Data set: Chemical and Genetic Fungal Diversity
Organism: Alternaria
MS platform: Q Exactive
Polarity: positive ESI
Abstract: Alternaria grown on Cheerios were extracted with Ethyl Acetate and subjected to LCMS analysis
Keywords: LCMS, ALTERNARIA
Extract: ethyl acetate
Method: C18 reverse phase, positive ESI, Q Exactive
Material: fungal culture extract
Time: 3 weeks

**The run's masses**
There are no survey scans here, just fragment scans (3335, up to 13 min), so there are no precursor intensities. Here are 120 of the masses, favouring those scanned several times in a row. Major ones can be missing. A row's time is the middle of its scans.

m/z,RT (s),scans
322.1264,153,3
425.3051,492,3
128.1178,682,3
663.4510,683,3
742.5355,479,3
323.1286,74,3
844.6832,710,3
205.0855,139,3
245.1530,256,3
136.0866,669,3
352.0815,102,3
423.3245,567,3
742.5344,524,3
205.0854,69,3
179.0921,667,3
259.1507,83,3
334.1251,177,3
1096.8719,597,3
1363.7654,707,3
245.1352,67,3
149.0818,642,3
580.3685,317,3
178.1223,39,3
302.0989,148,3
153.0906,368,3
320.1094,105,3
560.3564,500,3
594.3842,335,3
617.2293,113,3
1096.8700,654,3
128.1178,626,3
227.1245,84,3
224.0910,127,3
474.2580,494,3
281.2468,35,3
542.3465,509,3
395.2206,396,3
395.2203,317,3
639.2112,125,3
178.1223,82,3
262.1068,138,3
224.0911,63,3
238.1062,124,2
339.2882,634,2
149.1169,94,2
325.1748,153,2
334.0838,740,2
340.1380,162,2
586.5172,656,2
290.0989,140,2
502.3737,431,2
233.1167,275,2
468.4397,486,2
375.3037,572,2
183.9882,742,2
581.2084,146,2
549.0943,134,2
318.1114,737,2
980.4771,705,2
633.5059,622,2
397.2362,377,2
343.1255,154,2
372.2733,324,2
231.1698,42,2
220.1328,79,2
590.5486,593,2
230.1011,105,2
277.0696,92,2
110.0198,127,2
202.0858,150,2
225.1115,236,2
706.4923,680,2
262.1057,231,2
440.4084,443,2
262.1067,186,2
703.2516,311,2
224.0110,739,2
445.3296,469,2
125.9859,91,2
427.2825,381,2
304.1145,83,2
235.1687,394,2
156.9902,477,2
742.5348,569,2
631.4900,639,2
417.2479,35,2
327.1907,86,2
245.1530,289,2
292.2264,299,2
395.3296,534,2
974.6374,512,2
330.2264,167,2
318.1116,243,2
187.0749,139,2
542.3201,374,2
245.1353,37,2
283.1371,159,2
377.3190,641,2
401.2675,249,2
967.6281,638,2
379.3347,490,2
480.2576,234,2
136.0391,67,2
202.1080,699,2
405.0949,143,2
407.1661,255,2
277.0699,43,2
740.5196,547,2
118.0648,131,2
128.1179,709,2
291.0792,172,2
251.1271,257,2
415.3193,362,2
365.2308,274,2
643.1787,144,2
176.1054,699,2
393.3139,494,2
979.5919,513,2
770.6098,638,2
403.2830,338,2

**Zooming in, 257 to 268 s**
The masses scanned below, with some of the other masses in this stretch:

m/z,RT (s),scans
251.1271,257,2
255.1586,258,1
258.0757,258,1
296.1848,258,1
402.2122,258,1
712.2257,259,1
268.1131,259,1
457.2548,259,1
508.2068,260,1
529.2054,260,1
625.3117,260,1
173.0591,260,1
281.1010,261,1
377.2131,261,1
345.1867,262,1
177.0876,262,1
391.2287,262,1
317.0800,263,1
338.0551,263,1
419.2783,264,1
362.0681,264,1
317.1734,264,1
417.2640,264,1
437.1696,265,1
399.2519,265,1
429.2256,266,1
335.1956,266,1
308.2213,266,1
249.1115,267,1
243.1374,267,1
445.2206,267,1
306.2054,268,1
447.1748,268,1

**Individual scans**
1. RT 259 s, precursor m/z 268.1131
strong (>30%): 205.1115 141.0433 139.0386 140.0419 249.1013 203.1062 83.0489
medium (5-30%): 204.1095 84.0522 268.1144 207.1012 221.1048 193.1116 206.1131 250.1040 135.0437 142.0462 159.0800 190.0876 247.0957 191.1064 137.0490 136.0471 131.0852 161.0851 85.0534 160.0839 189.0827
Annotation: By mass alone: 131.0852 C10H11+, 83.0489 C5H7O+.

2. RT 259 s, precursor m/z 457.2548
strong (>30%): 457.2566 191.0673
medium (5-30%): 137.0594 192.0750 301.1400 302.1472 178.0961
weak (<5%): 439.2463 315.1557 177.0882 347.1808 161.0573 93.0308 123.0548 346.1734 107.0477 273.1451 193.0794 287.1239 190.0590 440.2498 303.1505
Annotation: Likely formula C25H38O6 ([M+Na]+, ion C25H38NaO6+). (p = 0.95).
Fragment ions: m/z 457.2566 precursor | m/z 347.1808 C18H28NaO5+ loss of C7H10O | m/z 315.1557 C17H24NaO4+ loss of C8H14O2 | m/z 302.1472 C16H23NaO4+• | m/z 301.1400 C16H22NaO4+ loss of C9H16O2 | m/z 191.0673 C9H12NaO3+ | m/z 177.0882 C9H14NaO2+ | m/z 161.0573 C8H10NaO2+ | m/z 137.0594 C8H9O2+ | m/z 93.0308 C4H6NaO+

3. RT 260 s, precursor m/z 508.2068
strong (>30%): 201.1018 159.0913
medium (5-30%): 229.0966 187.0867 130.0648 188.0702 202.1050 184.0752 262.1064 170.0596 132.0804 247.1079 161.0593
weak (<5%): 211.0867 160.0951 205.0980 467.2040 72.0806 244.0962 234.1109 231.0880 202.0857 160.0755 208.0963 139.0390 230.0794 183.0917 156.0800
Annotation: Best ion formula, uncertain: C27H30N3O7+. (p = 0.63).
Fragment ions: m/z 262.1064 C14H16NO4+ | m/z 247.1079 C13H15N2O3+ | m/z 229.0966 C13H13N2O2+ | m/z 211.0867 C13H11N2O+ | m/z 201.1018 C12H13N2O+ | m/z 188.0702 C11H10NO2+ | m/z 187.0867 C11H11N2O+ | m/z 184.0752 C12H10NO+ | m/z 170.0596 C11H8NO+ | m/z 161.0593 C10H9O2+ | m/z 159.0913 C10H11N2+ | m/z 132.0804 C9H10N+ | m/z 130.0648 C9H8N+

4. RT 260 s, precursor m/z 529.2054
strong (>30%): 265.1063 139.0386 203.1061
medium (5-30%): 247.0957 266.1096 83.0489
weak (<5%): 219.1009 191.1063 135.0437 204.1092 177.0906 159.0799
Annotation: Ion formula C28H33O10+; adduct and structure open. (p = 0.99).
Fragment ions: m/z 265.1063 C14H17O5+ | m/z 247.0957 C14H15O4+ | m/z 203.1061 C13H15O2+ | m/z 139.0386 C7H7O3+ | m/z 83.0489 C5H7O+

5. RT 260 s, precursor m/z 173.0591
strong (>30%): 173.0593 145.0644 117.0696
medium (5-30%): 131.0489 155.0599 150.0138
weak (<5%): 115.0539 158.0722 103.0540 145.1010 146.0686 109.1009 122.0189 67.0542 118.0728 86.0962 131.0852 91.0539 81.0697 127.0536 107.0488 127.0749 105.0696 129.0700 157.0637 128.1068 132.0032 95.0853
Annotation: Ion formula C11H9O2+; adduct and structure open. (p = 1.00).
Fragment ions: m/z 173.0593 precursor | m/z 145.0644 C10H9O+ loss of CO | m/z 131.0489 C9H7O+ loss of C2H2O | m/z 117.0696 C9H9+ loss of C2O2 | m/z 115.0539 C9H7+ loss of C2H2O2 | m/z 103.0540 C8H7+ loss of C3H2O2

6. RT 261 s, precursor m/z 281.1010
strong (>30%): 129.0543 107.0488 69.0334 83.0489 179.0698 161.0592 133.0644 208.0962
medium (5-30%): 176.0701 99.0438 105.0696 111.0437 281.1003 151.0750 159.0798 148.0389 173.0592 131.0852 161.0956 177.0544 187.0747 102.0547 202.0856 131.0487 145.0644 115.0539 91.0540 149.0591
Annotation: Best ion formula, uncertain: C14H17O6+. (p = 0.83).
Possible structures for C14H16O6 [M+H]+ (probability): CC(=O)OCC1Oc2ccccc2OCC1OC(C)=O 0.21 | CC(=O)OCC1OC=CC(c2ccco2)C1OC(C)=O 0.10 | CC(=O)OCC1Oc2ccccc2OC1COC(C)=O 0.06 | none of these 0.63
Fragment ions: m/z 281.1003 precursor | m/z 187.0747 C12H11O2+ loss of C2H6O4 | m/z 179.0698 C10H11O3+ loss of C4H6O3 | m/z 177.0544 C10H9O3+ loss of C4H8O3 | m/z 173.0592 C11H9O2+ loss of C3H8O4 | m/z 161.0956 C11H13O+ loss of C3H4O5 | m/z 161.0592 C10H9O2+ loss of C4H8O4 | m/z 159.0798 C11H11O+ loss of C3H6O5 | m/z 151.0750 C9H11O2+ loss of C5H6O4 | m/z 149.0591 C9H9O2+ loss of C5H8O4 | m/z 145.0644 C10H9O+ loss of C4H8O5 | m/z 133.0644 C9H9O+ loss of C5H8O5 | m/z 131.0852 C10H11+ loss of C4H6O6 | m/z 131.0487 C9H7O+ loss of C5H10O5 | m/z 129.0543 C6H9O3+ loss of C8H8O3 | m/z 115.0539 C9H7+ loss of C5H10O6 | m/z 111.0437 C6H7O2+ loss of C8H10O4 | m/z 107.0488 C7H7O+ loss of C7H10O5 | m/z 105.0696 C8H9+ loss of C6H8O6 | m/z 99.0438 C5H7O2+ loss of C9H10O4 | m/z 91.0540 C7H7+ loss of C7H10O6 | m/z 83.0489 C5H7O+ loss of C9H10O5 | m/z 69.0334 C4H5O+

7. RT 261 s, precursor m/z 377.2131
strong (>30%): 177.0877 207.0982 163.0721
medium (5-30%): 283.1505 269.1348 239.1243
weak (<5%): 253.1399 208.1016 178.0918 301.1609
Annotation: C14H28N6O6, [M+H]+, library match (level 2). SMILES COCN(CO)c1nc(N(COC)COC)nc(N(COC)COC)n1.
Fragment ions: m/z 301.1609 C11H21N6O4+ loss of C3H8O2 | m/z 283.1505 C11H19N6O3+ | m/z 207.0982 C8H11N6O+ | m/z 177.0877 C7H9N6+ | m/z 163.0721 C6H7N6+

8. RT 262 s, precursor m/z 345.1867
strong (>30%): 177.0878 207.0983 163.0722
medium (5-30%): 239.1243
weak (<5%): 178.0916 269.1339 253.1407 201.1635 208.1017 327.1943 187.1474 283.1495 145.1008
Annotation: Best ion formula, uncertain: C13H25N6O5+. This ion alone may not settle the call. (p = 0.75).
Fragment ions: m/z 239.1243 C9H15N6O2+ loss of C4H10O3 | m/z 177.0878 C7H9N6+ | m/z 163.0722 C6H7N6+

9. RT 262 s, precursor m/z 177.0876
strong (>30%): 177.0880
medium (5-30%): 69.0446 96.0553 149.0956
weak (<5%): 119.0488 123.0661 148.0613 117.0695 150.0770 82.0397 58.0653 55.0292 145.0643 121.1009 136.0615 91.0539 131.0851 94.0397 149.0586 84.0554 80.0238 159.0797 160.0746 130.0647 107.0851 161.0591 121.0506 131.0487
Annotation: Best ion formula, uncertain: C7H9N6+. (p = 0.81).
Fragment ions: m/z 177.0880 precursor | m/z 150.0770 C6H8N5+ loss of HCN | m/z 148.0613 C6H6N5+ loss of CH3N | m/z 136.0615 C5H6N5+ loss of C2H3N | m/z 123.0661 C5H7N4+ loss of C2H2N2 | m/z 96.0553 C4H6N3+ loss of C3H3N3 | m/z 94.0397 C4H4N3+ loss of C3H5N3 | m/z 84.0554 C3H6N3+ loss of C4H3N3 | m/z 82.0397 C3H4N3+ loss of C4H5N3 | m/z 80.0238 C3H2N3+ loss of C4H7N3 | m/z 69.0446 C3H5N2+ loss of C4H4N4 | m/z 55.0292 C2H3N2+ loss of C5H6N4

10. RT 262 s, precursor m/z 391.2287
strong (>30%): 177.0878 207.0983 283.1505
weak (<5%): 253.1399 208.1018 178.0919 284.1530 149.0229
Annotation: [M+H]+, C15H30N6O6, COCN(COC)c1nc(N(COC)COC)nc(N(COC)COC)n1, Hexa(methoxymethyl)melamine [level 2].
Fragment ions: m/z 207.0983 C8H11N6O+ | m/z 177.0878 C7H9N6+

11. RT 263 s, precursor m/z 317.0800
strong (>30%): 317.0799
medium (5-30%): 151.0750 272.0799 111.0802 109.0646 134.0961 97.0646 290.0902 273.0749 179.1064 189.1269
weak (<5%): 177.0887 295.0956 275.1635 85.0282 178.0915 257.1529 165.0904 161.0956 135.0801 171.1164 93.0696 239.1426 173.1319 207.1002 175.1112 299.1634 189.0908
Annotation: By mass alone: 151.0750 C9H11O2+, 135.0801 C9H11O+, 134.0961 C9H12N+, 111.0802 C7H11O+, 109.0646 C7H9O+, 97.0646 C6H9O+, 93.0696 C7H9+, 85.0282 C4H5O2+.

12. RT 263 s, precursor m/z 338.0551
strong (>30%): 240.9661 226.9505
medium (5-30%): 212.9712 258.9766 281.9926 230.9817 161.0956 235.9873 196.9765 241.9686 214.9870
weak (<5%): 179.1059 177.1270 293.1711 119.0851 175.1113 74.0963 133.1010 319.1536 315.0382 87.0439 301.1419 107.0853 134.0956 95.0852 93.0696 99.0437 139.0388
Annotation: Likely inorganic or metal-containing ion. A better scan would help confirm this. (p = 0.78)

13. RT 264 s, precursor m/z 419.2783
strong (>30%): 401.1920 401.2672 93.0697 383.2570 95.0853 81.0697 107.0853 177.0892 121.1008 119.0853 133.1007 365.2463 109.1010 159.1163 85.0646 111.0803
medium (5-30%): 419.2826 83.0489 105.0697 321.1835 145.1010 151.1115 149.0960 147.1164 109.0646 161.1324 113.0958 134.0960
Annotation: Likely formula C25H38O5 ([M+H]+, ion C25H39O5+). (p = 0.80).
Fragment ions: m/z 419.2826 precursor | m/z 401.2672 C25H37O4+ loss of H2O | m/z 383.2570 C25H35O3+ loss of 2 H2O | m/z 365.2463 C25H33O2+ loss of 3 H2O | m/z 321.1835 C22H25O2+ | m/z 161.1324 C12H17+ | m/z 159.1163 C12H15+ | m/z 151.1115 C10H15O+ | m/z 149.0960 C10H13O+ | m/z 147.1164 C11H15+ | m/z 145.1010 C11H13+ | m/z 133.1007 C10H13+ | m/z 121.1008 C9H13+ | m/z 119.0853 C9H11+ | m/z 113.0958 C7H13O+ | m/z 111.0803 C7H11O+ | m/z 109.1010 C8H13+ | m/z 109.0646 C7H9O+ | m/z 107.0853 C8H11+ | m/z 105.0697 C8H9+ | m/z 95.0853 C7H11+ | m/z 93.0697 C7H9+ | m/z 85.0646 C5H9O+ | m/z 83.0489 C5H7O+ | m/z 81.0697 C6H9+

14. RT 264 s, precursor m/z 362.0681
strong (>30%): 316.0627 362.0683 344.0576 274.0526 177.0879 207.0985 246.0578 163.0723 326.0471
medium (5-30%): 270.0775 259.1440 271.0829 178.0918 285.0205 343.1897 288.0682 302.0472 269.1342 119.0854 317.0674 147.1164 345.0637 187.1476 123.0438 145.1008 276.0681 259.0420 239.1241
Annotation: Likely formula C17H15NO6S ([M+H]+, ion C17H16NO6S+). A better scan would help confirm this. (p = 0.75).
Fragment ions: m/z 362.0683 precursor | m/z 344.0576 C17H14NO5S+ loss of H2O | m/z 326.0471 C17H12NO4S+ loss of 2 H2O | m/z 316.0627 C16H14NO4S+ loss of CH2O2 | m/z 302.0472 C15H12NO4S+ loss of C2H4O2 | m/z 288.0682 C15H14NO3S+ loss of C2H2O3 | m/z 285.0205 C15H9O4S+ loss of C2H7NO2 | m/z 276.0681 C14H14NO3S+ loss of C3H2O3 | m/z 274.0526 C14H12NO3S+ loss of C3H4O3 | m/z 271.0829 C15H13NO4+• | m/z 259.0420 C14H11O3S+ loss of C3H5NO3 | m/z 246.0578 C13H12NO2S+ loss of C4H4O4 | m/z 145.1008 C11H13+ | m/z 123.0438 C7H7O2+ | m/z 119.0854 C9H11+

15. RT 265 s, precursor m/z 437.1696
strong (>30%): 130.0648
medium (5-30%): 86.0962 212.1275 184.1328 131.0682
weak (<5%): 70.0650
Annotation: Candidate ion formulas, none certain: C24H25N2O6+, score 0.82. The first would be C24H24N2O6 as [M+H]+. Under C24H25N2O6+: peaks explained: 212.1275 C11H18NO3+, 184.1328 C10H18NO2+, 130.0648 C9H8N+, 86.0962 C5H12N+.

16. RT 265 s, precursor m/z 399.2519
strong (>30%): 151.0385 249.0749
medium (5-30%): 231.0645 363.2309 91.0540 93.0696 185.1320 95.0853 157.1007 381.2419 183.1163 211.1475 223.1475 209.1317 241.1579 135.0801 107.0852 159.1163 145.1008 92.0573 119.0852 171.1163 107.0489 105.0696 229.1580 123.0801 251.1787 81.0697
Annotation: Ion formula C25H35O4+; adduct and structure open. (p = 0.98).
Fragment ions: m/z 381.2419 C25H33O3+ loss of H2O | m/z 363.2309 C25H31O2+ loss of 2 H2O | m/z 251.1787 C19H23+ loss of C6H12O4 | m/z 241.1579 C17H21O+ loss of C8H14O3 | m/z 231.0645 C13H11O4+ loss of C12H24 | m/z 229.1580 C16H21O+ loss of C9H14O3 | m/z 223.1475 C17H19+ loss of C8H16O4 | m/z 211.1475 C16H19+ loss of C9H16O4 | m/z 209.1317 C16H17+ loss of C9H18O4 | m/z 185.1320 C14H17+ | m/z 183.1163 C14H15+ | m/z 171.1163 C13H15+ | m/z 159.1163 C12H15+ | m/z 157.1007 C12H13+ | m/z 151.0385 C8H7O3+ | m/z 145.1008 C11H13+ | m/z 135.0801 C9H11O+ | m/z 123.0801 C8H11O+ | m/z 119.0852 C9H11+ | m/z 107.0852 C8H11+ | m/z 107.0489 C7H7O+ | m/z 105.0696 C8H9+ | m/z 95.0853 C7H11+ | m/z 93.0696 C7H9+ | m/z 91.0540 C7H7+ | m/z 81.0697 C6H9+

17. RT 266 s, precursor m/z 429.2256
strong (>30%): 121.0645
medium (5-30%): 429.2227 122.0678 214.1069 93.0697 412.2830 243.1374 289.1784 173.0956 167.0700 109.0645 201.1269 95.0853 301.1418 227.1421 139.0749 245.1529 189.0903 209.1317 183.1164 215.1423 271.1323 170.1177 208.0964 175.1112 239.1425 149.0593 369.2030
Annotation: Ion formula C25H33O6+; adduct and structure open. (p = 1.00).
Fragment ions: m/z 429.2227 precursor | m/z 301.1418 C18H21O4+ loss of C7H12O2 | m/z 289.1784 C18H25O3+ loss of C7H8O3 | m/z 271.1323 C17H19O3+ loss of C8H14O3 | m/z 245.1529 C16H21O2+ loss of C9H12O4 | m/z 243.1374 C16H19O2+ loss of C9H14O4 | m/z 239.1425 C17H19O+ loss of C8H14O5 | m/z 227.1421 C16H19O+ | m/z 215.1423 C15H19O+ | m/z 209.1317 C16H17+ | m/z 201.1269 C14H17O+ | m/z 189.0903 C12H13O2+ | m/z 183.1164 C14H15+ | m/z 175.1112 C12H15O+ | m/z 173.0956 C12H13O+ | m/z 167.0700 C9H11O3+ | m/z 149.0593 C9H9O2+ | m/z 139.0749 C8H11O2+ | m/z 121.0645 C8H9O+ | m/z 109.0645 C7H9O+ | m/z 95.0853 C7H11+ | m/z 93.0697 C7H9+

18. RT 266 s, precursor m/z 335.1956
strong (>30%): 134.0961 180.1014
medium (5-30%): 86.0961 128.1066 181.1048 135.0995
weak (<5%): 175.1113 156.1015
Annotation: Ion formula C18H27N2O4+; adduct and structure open. (p = 1.00). Class: Carboxylic acids and derivatives.
Fragment ions: m/z 180.1014 C10H14NO2+ loss of C8H13NO2 | m/z 134.0961 C9H12N+ | m/z 128.1066 C7H14NO+ | m/z 86.0961 C5H12N+

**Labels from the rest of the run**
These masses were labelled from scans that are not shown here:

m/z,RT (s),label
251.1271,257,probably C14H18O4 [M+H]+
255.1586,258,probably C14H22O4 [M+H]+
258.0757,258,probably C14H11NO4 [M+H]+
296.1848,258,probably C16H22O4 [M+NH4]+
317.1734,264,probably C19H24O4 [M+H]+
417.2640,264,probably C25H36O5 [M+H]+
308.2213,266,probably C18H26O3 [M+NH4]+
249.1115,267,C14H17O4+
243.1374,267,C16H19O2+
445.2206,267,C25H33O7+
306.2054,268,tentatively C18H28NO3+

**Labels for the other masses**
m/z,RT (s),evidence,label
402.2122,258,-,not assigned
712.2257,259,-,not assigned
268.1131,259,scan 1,not assigned
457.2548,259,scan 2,probably C25H38O6 [M+Na]+
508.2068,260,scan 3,tentatively C27H30N3O7+
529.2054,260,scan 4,C28H33O10+
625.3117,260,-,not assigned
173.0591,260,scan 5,C11H9O2+
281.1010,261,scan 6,tentatively C14H17O6+
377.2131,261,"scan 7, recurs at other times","putatively COCN(CO)c1nc(N(COC)COC)nc(N(COC)COC)n1, C14H28N6O6 [M+H]+, usually a lab contaminant (perhaps background, or a peak's tail)"
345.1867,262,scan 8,tentatively C13H25N6O5+
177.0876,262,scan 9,tentatively C7H9N6+
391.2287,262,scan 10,"putatively Hexa(methoxymethyl)melamine, C15H30N6O6 [M+H]+, usually a lab contaminant"
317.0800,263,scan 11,not assigned
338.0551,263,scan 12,probably an inorganic or metal-containing ion
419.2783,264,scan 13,probably C25H38O5 [M+H]+
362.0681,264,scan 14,probably C17H15NO6S [M+H]+
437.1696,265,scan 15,not assigned
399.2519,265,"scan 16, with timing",probably [M+H-H2O]+ of the molecule that gives 417.2640 (C25H36O5)
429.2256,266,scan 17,C25H33O6+
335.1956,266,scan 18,C18H27N2O4+
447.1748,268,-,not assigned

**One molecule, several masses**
- At 264 s, 2 masses probably come from one molecule, C25H36O5: 417.2640 [M+H]+ and 399.2519 [M+H-H2O]+.